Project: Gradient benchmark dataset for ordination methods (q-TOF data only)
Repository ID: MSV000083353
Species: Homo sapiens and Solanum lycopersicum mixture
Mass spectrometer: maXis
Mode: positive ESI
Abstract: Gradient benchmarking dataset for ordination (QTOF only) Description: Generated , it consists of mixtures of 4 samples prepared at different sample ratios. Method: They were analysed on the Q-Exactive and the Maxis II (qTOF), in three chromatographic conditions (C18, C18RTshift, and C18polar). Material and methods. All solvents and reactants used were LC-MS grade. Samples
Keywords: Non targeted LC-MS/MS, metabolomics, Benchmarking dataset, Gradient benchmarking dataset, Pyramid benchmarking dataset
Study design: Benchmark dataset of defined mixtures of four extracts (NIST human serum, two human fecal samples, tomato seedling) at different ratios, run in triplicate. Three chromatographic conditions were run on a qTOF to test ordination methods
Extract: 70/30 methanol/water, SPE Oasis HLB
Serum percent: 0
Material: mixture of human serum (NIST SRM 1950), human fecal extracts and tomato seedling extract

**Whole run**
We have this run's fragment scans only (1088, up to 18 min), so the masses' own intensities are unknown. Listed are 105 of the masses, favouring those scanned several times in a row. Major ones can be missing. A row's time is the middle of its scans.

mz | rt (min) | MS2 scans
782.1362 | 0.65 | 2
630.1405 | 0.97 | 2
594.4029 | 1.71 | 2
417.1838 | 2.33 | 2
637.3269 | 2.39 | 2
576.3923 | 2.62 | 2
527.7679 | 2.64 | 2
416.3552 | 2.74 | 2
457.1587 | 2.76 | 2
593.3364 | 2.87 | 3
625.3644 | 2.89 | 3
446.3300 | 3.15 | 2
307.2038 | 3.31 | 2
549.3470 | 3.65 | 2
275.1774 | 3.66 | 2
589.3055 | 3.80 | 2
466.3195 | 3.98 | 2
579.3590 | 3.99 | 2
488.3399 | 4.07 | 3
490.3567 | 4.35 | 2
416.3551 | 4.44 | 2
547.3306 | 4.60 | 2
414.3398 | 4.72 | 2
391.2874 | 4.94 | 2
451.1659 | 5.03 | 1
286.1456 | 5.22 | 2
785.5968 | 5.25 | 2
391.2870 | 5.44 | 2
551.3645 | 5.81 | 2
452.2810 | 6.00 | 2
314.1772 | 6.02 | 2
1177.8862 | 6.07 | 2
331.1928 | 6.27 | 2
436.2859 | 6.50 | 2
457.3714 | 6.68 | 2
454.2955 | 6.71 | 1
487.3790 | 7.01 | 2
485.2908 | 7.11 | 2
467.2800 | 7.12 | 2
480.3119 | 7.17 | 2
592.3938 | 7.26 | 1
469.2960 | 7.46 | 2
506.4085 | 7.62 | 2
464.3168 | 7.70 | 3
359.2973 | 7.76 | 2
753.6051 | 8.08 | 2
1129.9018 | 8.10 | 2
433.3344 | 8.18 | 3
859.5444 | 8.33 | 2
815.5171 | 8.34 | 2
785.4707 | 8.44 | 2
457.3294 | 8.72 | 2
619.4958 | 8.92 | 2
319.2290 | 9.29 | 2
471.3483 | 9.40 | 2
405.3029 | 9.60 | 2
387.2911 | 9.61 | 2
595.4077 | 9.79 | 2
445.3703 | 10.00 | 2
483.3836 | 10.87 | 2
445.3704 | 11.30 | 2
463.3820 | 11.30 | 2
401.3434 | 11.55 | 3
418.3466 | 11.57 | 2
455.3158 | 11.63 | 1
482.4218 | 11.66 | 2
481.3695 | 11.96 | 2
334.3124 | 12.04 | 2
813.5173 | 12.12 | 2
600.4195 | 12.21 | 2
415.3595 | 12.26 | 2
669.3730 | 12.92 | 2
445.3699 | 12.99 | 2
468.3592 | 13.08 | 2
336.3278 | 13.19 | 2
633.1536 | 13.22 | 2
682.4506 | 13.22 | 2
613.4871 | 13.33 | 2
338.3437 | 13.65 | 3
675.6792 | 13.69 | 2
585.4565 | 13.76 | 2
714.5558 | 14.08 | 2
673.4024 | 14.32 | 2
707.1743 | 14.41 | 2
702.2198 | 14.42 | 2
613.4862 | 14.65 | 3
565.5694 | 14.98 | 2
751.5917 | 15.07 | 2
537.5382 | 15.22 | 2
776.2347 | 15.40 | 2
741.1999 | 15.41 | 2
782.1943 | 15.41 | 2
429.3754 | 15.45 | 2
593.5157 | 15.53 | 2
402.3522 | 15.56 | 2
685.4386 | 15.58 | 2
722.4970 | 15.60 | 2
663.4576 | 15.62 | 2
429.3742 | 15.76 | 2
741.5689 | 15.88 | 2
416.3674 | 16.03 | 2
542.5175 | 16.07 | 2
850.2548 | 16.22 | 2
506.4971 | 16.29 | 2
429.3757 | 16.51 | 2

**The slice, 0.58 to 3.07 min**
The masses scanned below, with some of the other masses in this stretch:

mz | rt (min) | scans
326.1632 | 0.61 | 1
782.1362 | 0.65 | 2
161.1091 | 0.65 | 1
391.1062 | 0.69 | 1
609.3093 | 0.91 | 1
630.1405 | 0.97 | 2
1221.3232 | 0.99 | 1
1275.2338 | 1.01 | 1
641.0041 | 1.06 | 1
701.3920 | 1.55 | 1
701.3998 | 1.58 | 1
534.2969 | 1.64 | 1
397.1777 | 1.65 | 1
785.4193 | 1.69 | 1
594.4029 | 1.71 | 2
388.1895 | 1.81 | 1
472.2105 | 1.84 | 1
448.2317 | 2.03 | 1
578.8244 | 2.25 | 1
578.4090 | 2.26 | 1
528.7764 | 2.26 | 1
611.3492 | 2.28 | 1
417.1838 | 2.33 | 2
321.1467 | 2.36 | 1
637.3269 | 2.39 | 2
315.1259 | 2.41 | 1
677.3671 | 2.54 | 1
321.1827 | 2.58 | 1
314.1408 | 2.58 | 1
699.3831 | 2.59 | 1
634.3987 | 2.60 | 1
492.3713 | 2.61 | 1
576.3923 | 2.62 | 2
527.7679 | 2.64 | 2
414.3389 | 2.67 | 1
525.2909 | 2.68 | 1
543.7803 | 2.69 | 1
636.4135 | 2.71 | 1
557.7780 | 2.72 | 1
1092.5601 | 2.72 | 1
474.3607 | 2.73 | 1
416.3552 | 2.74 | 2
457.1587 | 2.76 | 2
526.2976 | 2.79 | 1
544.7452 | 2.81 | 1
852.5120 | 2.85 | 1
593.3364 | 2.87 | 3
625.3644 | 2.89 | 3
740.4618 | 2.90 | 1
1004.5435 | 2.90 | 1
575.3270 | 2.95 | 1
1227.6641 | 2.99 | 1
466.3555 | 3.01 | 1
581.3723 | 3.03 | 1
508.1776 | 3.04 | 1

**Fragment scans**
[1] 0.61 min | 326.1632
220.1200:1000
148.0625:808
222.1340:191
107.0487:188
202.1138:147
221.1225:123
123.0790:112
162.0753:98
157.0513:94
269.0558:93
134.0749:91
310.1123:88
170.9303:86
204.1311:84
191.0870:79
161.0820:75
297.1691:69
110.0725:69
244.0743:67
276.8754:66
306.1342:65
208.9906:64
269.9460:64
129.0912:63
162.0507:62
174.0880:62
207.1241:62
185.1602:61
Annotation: Best ion formula, uncertain: C17H20N5O2+.
Possible structures for C17H19N5O2 [M+H]+ (probability): 8-benzo[1,3]dioxol-,5-ylmethyl-9-butyl-9h-, CCCCn1c(Cc2ccc3c(c2)OCO3)nc2c(N)ncnc21: 0.11 | Oc1ccccc1CN1CCC(n2nnc3cccnc32)C(O)C1 (in silico): 0.04 | not listed: 0.85
Peak assignments: 107.0487 C7H7O+ | 123.0790 C6H9N3+• | 129.0912 C7H13O2+ loss of C10H7N5 | 148.0625 C6H6N5+ loss of C11H14O2 | 157.0513 C8H5N4+ loss of C9H15NO2 | 161.0820 C8H9N4+ loss of C9H11NO2 | 207.1241 C10H15N4O+ loss of C7H5NO | 220.1200 C10H14N5O+ loss of C7H6O | 222.1340 C10H16N5O+ loss of C7H4O

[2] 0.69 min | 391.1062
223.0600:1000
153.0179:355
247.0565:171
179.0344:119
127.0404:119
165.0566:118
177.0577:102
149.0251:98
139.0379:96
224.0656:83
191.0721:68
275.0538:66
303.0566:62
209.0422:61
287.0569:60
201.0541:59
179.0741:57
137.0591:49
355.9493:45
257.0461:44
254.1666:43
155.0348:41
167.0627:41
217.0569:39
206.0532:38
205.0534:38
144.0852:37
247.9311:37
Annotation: C19H19O9+; most likely C19H18O9 as [M+H]+. No structure assigned.
Peak assignments: 137.0591 C8H9O2+ | 153.0179 C7H5O4+ | 155.0348 C7H7O4+ | 179.0344 C9H7O4+ | 201.0541 C12H9O3+ loss of C7H10O6 | 223.0600 C11H11O5+ loss of C8H8O4 | 275.0538 C14H11O6+ loss of C5H8O3

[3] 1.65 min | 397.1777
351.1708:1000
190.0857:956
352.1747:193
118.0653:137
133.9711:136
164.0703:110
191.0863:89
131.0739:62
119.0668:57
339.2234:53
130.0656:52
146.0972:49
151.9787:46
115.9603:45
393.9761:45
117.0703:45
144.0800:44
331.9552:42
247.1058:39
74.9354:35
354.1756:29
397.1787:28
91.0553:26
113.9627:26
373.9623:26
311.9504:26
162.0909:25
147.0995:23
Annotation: Tentative: Benazeprilat (C22H24N2O5, [M+H]+), O=C(O)CN1C(=O)C(NC(CCc2ccccc2)C(=O)O)CCc2ccccc21, or a close isomer.
Peak assignments: 117.0703 C9H9+ | 118.0653 C8H8N+ | 130.0656 C9H8N+ | 144.0800 C10H10N+ | 146.0972 C10H12N+ | 162.0909 C10H12NO+ | 164.0703 C9H10NO2+ | 190.0857 C11H12NO2+ | 351.1708 C21H23N2O3+ loss of CH2O2 | 397.1787 C22H25N2O5+ precursor

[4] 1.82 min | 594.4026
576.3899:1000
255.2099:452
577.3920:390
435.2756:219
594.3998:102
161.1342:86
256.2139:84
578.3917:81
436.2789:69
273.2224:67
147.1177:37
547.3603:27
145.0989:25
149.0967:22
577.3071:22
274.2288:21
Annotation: C33H56NO8+; most likely C33H55NO8 as [M+H]+. No structure assigned.
Possible structures for C33H55NO8 [M+H]+ (probability): CC1CNC2(OC3CC4C5CCC6CC(OC7OC(CO)C(O)C(O)C7O)CCC6(C)C5CCC4(C)C3C2C)C(O)C1 (in silico): 0.18 | not listed: 0.82
Peak assignments: 255.2099 C19H27+ | 273.2224 C19H29O+ | 435.2756 C25H39O6+ loss of C8H17NO2 | 576.3899 C33H54NO7+ loss of H2O | 594.3998 C33H56NO8+ precursor

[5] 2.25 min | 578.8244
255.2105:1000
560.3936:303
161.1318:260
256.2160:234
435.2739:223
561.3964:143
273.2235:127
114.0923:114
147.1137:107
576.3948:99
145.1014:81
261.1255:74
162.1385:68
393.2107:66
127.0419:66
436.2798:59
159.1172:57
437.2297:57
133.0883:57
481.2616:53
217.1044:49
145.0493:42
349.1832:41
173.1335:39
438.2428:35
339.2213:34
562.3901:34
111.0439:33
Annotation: Low-mass fragments fit 161.1318 C12H17+, 159.1172 C12H15+, 145.1014 C11H13+. No formula scored well. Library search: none.

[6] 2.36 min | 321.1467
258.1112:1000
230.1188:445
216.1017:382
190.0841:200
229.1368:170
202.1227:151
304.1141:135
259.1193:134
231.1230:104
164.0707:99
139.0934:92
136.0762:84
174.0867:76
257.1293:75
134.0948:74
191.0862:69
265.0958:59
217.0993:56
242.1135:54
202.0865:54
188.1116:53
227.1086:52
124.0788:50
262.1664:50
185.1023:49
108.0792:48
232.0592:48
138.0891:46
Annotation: Best ion formula, uncertain: C16H21N2O5+.

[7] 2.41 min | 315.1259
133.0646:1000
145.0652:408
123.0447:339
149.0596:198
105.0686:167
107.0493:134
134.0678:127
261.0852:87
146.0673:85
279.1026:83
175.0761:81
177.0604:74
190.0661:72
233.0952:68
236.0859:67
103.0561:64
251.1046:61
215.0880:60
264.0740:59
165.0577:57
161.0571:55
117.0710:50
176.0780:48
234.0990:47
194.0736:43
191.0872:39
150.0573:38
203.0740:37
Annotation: C18H19O5+; most likely C18H18O5 as [M+H]+. No structure assigned.
Possible structures for C18H18O5 [M+H]+ (probability): 5-Hydroxyenterolactone, O=C1OCC(Cc2cccc(O)c2)C1Cc1cc(O)cc(O)c1: 0.21 | 4'-Hydroxyenterolactone, O=C1OCC(Cc2ccc(O)c(O)c2)C1Cc1cccc(O)c1: 0.10 | 4-Hydroxyenterolactone, O=C1OCC(Cc2cccc(O)c2)C1Cc1ccc(O)c(O)c1: 0.08 | 2-Hydroxyenterolactone, O=C1OCC(Cc2cccc(O)c2)C1Cc1cccc(O)c1O: 0.04 | 6-Hydroxyenterolactone, O=C1OCC(Cc2cccc(O)c2)C1Cc1cc(O)ccc1O: 0.04 | not listed: 0.53
Peak assignments: 107.0493 C7H7O+ | 123.0447 C7H7O2+ loss of C11H12O3 | 133.0646 C9H9O+ loss of C9H10O4 | 145.0652 C10H9O+ loss of C8H10O4 | 149.0596 C9H9O2+ loss of C9H10O3 | 175.0761 C11H11O2+ loss of C7H8O3 | 233.0952 C17H13O+ | 279.1026 C18H15O3+ loss of 2 H2O

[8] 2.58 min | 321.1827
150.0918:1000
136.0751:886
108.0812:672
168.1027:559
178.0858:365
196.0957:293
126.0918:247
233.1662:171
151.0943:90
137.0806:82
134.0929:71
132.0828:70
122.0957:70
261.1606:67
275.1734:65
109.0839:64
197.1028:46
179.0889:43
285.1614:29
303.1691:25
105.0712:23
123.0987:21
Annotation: C17H25N2O4+; most likely C17H24N2O4 as [M+H]+. No structure assigned.
Peak assignments: 108.0812 C7H10N+ | 122.0957 C8H12N+ loss of C9H13NO4 | 126.0918 C7H12NO+ loss of C10H13NO3 | 136.0751 C8H10NO+ loss of C9H15NO3 | 150.0918 C9H12NO+ loss of C8H13NO3 | 168.1027 C9H14NO2+ loss of C8H11NO2 | 178.0858 C10H12NO2+ loss of C7H13NO2 | 261.1606 C15H21N2O2+ loss of C2H4O2

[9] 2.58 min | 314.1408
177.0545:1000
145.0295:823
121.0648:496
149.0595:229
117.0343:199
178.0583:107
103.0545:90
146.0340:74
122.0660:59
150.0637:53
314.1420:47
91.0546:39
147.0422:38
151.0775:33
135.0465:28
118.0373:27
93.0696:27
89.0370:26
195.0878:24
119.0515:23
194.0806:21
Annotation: [M+H]+, C18H19NO4, COc1cc(C=CC(=O)NCCc2ccc(O)cc2)ccc1O, feruloyltyramine [level 2].
Peak assignments: 91.0546 C7H7+ benzyl/tropylium | 93.0696 C7H9+ | 103.0545 C8H7+ | 117.0343 C8H5O+ loss of C10H15NO3 | 121.0648 C8H9O+ (*CCc1ccc(O)cc1) | 149.0595 C9H9O2+ (*C=Cc1ccc(O)c(OC)c1) | 177.0545 C10H9O3+ feruloyl acylium | 194.0806 C10H12NO3+ (*NC(=O)C=Cc1ccc(O)c(OC)c1) | 314.1420 C18H20NO4+ precursor

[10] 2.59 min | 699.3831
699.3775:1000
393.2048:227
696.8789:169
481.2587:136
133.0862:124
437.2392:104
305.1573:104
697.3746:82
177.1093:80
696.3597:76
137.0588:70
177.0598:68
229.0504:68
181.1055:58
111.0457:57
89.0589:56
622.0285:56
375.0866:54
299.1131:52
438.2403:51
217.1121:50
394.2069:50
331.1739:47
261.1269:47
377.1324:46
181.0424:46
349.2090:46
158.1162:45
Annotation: Low-mass fragments fit 133.0862 C6H13O3+, 89.0589 C4H9O2+. No formula scored well. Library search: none.

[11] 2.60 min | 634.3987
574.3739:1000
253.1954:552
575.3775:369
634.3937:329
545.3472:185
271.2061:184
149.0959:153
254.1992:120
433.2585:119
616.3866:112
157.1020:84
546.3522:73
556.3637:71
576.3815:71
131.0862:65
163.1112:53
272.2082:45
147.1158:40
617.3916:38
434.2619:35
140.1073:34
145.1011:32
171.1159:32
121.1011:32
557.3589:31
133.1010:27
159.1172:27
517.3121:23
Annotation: C35H56NO9+; most likely C35H55NO9 as [M+H]+. No structure assigned. Class: Steroids and steroid derivatives.
Possible structures for C35H55NO9 [M+H]+ (probability): CC(=O)OC1CC(C)CNC12OC1CC3C4CC=C5CC(OC6OC(CO)C(O)C(O)C6O)CCC5(C)C4CCC3(C)C1C2C (in silico): 0.19 | not listed: 0.81
Peak assignments: 131.0862 C10H11+ | 149.0959 C10H13O+ | 157.1020 C12H13+ | 163.1112 C11H15O+ | 253.1954 C19H25+ | 271.2061 C19H27O+ | 433.2585 C25H37O6+ | 545.3472 C32H49O7+ loss of C3H7NO2 | 556.3637 C33H50NO6+ loss of C2H6O3 | 574.3739 C33H52NO7+ loss of C2H4O2 | 616.3866 C35H54NO8+ loss of H2O | 634.3937 C35H56NO9+ precursor

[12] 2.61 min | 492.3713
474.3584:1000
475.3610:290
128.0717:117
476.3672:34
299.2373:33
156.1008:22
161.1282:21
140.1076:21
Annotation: C29H50NO5+; most likely C29H49NO5 as [M+H]+. No structure assigned.
Peak assignments: 128.0717 C6H10NO2+ | 474.3584 C29H48NO4+ loss of H2O

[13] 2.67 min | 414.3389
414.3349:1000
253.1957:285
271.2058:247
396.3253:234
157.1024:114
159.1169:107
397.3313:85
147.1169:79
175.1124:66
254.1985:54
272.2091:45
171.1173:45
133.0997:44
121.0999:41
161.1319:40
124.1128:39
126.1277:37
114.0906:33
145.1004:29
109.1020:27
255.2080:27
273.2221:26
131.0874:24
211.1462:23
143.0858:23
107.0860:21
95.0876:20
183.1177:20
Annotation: Tentative: Solasodine (C27H43NO2, [M+H]+), CC1CCC2(NC1)OC1CC3C4CC=C5CC(O)CCC5(C)C4CCC3(C)C1C2C, or a close isomer.
Peak assignments: 107.0860 C8H11+ | 109.1020 C8H13+ | 114.0906 C6H12NO+ | 124.1128 C8H14N+ | 126.1277 C8H16N+ | 143.0858 C11H11+ | 145.1004 C11H13+ | 147.1169 C11H15+ | 159.1169 C12H15+ | 171.1173 C13H15+ | 175.1124 C12H15O+ | 253.1957 C19H25+ loss of C8H19NO2 | 271.2058 C19H27O+ loss of C8H17NO | 396.3253 C27H42NO+ loss of H2O | 414.3349 C27H44NO2+ precursor

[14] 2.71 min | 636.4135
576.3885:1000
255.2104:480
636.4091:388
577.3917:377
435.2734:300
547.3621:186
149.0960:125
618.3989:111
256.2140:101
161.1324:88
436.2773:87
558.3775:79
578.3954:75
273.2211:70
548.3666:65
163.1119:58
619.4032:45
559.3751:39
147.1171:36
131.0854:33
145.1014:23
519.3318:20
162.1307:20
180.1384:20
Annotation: C35H58NO9+; most likely C35H57NO9 as [M+H]+. No structure assigned.
Possible structures for C35H57NO9 [M+H]+ (probability): CC(=O)OC1CC(C)CNC12OC1CC3C4CCC5CC(OC6OC(CO)C(O)C(O)C6O)CCC5(C)C4CCC3(C)C1C2C (in silico): 0.19 | not listed: 0.81
Peak assignments: 149.0960 C10H13O+ | 161.1324 C12H17+ | 163.1119 C11H15O+ | 255.2104 C19H27+ | 273.2211 C19H29O+ | 435.2734 C25H39O6+ | 547.3621 C32H51O7+ loss of C3H7NO2 | 558.3775 C33H52NO6+ loss of C2H6O3 | 576.3885 C33H54NO7+ loss of C2H4O2 | 618.3989 C35H56NO8+ loss of H2O | 636.4091 C35H58NO9+ precursor

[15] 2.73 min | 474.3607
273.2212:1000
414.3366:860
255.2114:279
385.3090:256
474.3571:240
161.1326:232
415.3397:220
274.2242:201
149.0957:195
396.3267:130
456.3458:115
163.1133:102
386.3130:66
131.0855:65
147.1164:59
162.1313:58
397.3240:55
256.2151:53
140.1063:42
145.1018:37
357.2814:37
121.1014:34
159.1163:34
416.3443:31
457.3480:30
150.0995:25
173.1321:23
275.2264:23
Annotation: The ion is C29H48NO4+.
Peak assignments: 131.0855 C10H11+ | 140.1063 C8H14NO+ | 147.1164 C11H15+ | 149.0957 C10H13O+ | 161.1326 C12H17+ | 255.2114 C19H27+ | 273.2212 C19H29O+ | 385.3090 C26H41O2+ loss of C3H7NO2 | 396.3267 C27H42NO+ loss of C2H6O3 | 414.3366 C27H44NO2+ loss of C2H4O2 | 456.3458 C29H46NO3+ loss of H2O | 474.3571 C29H48NO4+ precursor

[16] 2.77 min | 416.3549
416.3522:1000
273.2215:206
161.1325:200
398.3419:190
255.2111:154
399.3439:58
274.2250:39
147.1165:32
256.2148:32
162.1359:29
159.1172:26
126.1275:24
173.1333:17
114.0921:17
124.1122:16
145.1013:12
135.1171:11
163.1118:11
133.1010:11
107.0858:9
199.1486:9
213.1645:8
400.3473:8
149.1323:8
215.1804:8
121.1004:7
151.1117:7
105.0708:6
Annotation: Tentative: Tomatidine (C27H45NO2, [M+H]+), CC1CCC2(NC1)OC1CC3C4CCC5CC(O)CCC5(C)C4CCC3(C)C1C2C, or a close isomer.
Peak assignments: 107.0858 C8H11+ | 114.0921 C6H12NO+ | 124.1122 C8H14N+ | 126.1275 C8H16N+ | 135.1171 C10H15+ | 145.1013 C11H13+ | 147.1165 C11H15+ | 159.1172 C12H15+ | 161.1325 C12H17+ | 255.2111 C19H27+ loss of C8H19NO2 | 273.2215 C19H29O+ loss of C8H17NO | 398.3419 C27H44NO+ loss of H2O | 416.3522 C27H46NO2+ precursor

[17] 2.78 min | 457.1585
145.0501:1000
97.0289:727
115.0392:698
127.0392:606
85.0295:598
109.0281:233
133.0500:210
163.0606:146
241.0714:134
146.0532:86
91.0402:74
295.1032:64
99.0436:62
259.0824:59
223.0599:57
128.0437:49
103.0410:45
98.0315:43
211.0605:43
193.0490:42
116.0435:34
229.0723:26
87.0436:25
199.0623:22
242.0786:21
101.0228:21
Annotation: The ion is C17H29O14+.
Peak assignments: 97.0289 C5H5O2+ | 99.0436 C5H7O2+ | 109.0281 C6H5O2+ | 115.0392 C5H7O3+ | 127.0392 C6H7O3+ | 133.0500 C5H9O4+ | 145.0501 C6H9O4+ | 163.0606 C6H11O5+ | 193.0490 C10H9O4+ | 211.0605 C10H11O5+ | 223.0599 C11H11O5+ | 241.0714 C11H13O6+ | 259.0824 C11H15O7+ loss of C6H14O7 | 295.1032 C11H19O9+ loss of C6H10O5

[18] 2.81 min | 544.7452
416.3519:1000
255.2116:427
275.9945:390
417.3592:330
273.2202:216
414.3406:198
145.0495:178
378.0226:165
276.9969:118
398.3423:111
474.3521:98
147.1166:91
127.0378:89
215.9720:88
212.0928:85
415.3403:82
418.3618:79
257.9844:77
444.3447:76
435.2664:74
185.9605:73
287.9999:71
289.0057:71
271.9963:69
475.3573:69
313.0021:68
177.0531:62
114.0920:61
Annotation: Low-mass fragments fit 147.1166 C11H15+, 114.0920 C6H12NO+. No formula scored well. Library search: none.

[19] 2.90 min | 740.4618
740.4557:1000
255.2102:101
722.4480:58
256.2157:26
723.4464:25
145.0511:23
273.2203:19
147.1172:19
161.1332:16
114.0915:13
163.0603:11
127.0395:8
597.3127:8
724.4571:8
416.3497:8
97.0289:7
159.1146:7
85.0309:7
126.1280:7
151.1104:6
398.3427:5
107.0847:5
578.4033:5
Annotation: C39H66NO12+; most likely C39H65NO12 as [M+H]+. No structure assigned.
Peak assignments: 97.0289 C5H5O2+ | 107.0847 C8H11+ | 114.0915 C6H12NO+ | 126.1280 C8H16N+ | 127.0395 C6H7O3+ | 147.1172 C11H15+ | 161.1332 C12H17+ | 163.0603 C6H11O5+ | 255.2102 C19H27+ | 273.2203 C19H29O+ | 398.3427 C27H44NO+ | 722.4480 C39H64NO11+ loss of H2O | 740.4557 C39H66NO12+ precursor

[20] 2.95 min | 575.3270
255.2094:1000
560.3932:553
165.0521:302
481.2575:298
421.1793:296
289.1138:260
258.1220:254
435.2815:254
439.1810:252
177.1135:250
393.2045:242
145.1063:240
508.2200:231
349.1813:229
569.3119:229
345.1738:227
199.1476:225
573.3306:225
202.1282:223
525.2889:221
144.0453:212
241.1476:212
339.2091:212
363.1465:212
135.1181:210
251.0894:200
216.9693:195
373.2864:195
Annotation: Best ion formula, uncertain: C33H43N4O5+. Another ion of the same compound would help confirm this.

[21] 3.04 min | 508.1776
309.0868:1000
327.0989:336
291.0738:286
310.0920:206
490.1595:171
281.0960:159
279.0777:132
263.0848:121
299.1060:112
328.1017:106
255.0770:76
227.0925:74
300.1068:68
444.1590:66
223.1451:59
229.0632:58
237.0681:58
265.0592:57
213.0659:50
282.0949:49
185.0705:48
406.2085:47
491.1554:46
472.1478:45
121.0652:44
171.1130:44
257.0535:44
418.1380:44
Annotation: C26H26N3O8+; most likely C26H25N3O8 as [M+H]+. No structure assigned.
Peak assignments: 121.0652 C8H9O+ | 171.1130 C8H15N2O2+ | 185.0705 C11H9N2O+ | 213.0659 C12H9N2O2+ | 223.1451 C12H19N2O2+ | 227.0925 C11H15O5+ | 255.0770 C14H11N2O3+ | 263.0848 C21H11+ | 279.0777 C16H11N2O3+ | 281.0960 C21H13O+ | 291.0738 C14H13NO6+• | 299.1060 C21H15O2+ | 300.1068 C13H18NO7+ | 309.0868 C17H13N2O4+ loss of C9H13NO4 | 327.0989 C17H15N2O5+ loss of C9H11NO3 | 490.1595 C26H24N3O7+ loss of H2O

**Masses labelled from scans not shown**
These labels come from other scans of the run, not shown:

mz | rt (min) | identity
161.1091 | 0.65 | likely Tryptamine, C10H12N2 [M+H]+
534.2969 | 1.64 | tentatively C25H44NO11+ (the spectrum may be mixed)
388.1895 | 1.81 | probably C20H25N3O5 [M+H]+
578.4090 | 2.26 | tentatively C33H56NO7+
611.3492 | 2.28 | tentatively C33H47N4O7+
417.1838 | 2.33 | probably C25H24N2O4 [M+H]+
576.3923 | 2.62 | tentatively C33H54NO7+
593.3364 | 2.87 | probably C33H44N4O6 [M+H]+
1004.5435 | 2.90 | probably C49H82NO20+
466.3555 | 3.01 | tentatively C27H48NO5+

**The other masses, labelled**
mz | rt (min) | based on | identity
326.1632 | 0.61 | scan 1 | tentatively C17H20N5O2+
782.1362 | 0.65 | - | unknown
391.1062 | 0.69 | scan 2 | probably C19H18O9 [M+H]+
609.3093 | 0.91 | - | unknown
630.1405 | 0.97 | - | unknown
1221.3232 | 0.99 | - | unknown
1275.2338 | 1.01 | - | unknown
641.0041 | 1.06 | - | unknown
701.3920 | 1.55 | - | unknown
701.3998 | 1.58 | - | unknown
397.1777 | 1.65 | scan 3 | tentatively Benazeprilat or an isomer, C22H24N2O5 [M+H]+
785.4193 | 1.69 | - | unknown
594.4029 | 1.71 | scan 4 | probably C33H55NO8 [M+H]+
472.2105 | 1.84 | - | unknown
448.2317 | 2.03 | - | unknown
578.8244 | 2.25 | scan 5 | unknown
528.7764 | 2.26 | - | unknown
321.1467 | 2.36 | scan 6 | tentatively C16H21N2O5+
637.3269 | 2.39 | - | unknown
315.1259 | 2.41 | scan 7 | probably C18H18O5 [M+H]+
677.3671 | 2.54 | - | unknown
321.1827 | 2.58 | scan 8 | probably C17H24N2O4 [M+H]+
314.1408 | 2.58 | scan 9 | putatively feruloyltyramine, C18H19NO4 [M+H]+
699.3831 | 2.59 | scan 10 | unknown
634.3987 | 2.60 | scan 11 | probably C35H55NO9 [M+H]+
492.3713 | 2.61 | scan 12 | probably C29H49NO5 [M+H]+
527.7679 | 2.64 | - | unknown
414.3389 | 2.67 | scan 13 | tentatively Solasodine or an isomer, C27H43NO2 [M+H]+
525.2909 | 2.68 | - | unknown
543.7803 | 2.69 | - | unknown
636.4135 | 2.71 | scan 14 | probably C35H57NO9 [M+H]+
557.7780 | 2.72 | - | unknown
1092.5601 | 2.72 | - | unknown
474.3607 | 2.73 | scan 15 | C29H48NO4+
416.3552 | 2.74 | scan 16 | tentatively Tomatidine or an isomer, C27H45NO2 [M+H]+
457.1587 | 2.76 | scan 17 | C17H29O14+
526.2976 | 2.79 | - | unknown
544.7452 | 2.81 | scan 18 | unknown
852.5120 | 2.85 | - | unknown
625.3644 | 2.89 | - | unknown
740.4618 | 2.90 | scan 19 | probably C39H65NO12 [M+H]+
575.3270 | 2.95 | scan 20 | tentatively C33H43N4O5+
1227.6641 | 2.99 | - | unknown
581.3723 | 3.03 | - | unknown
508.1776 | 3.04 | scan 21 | probably C26H25N3O8 [M+H]+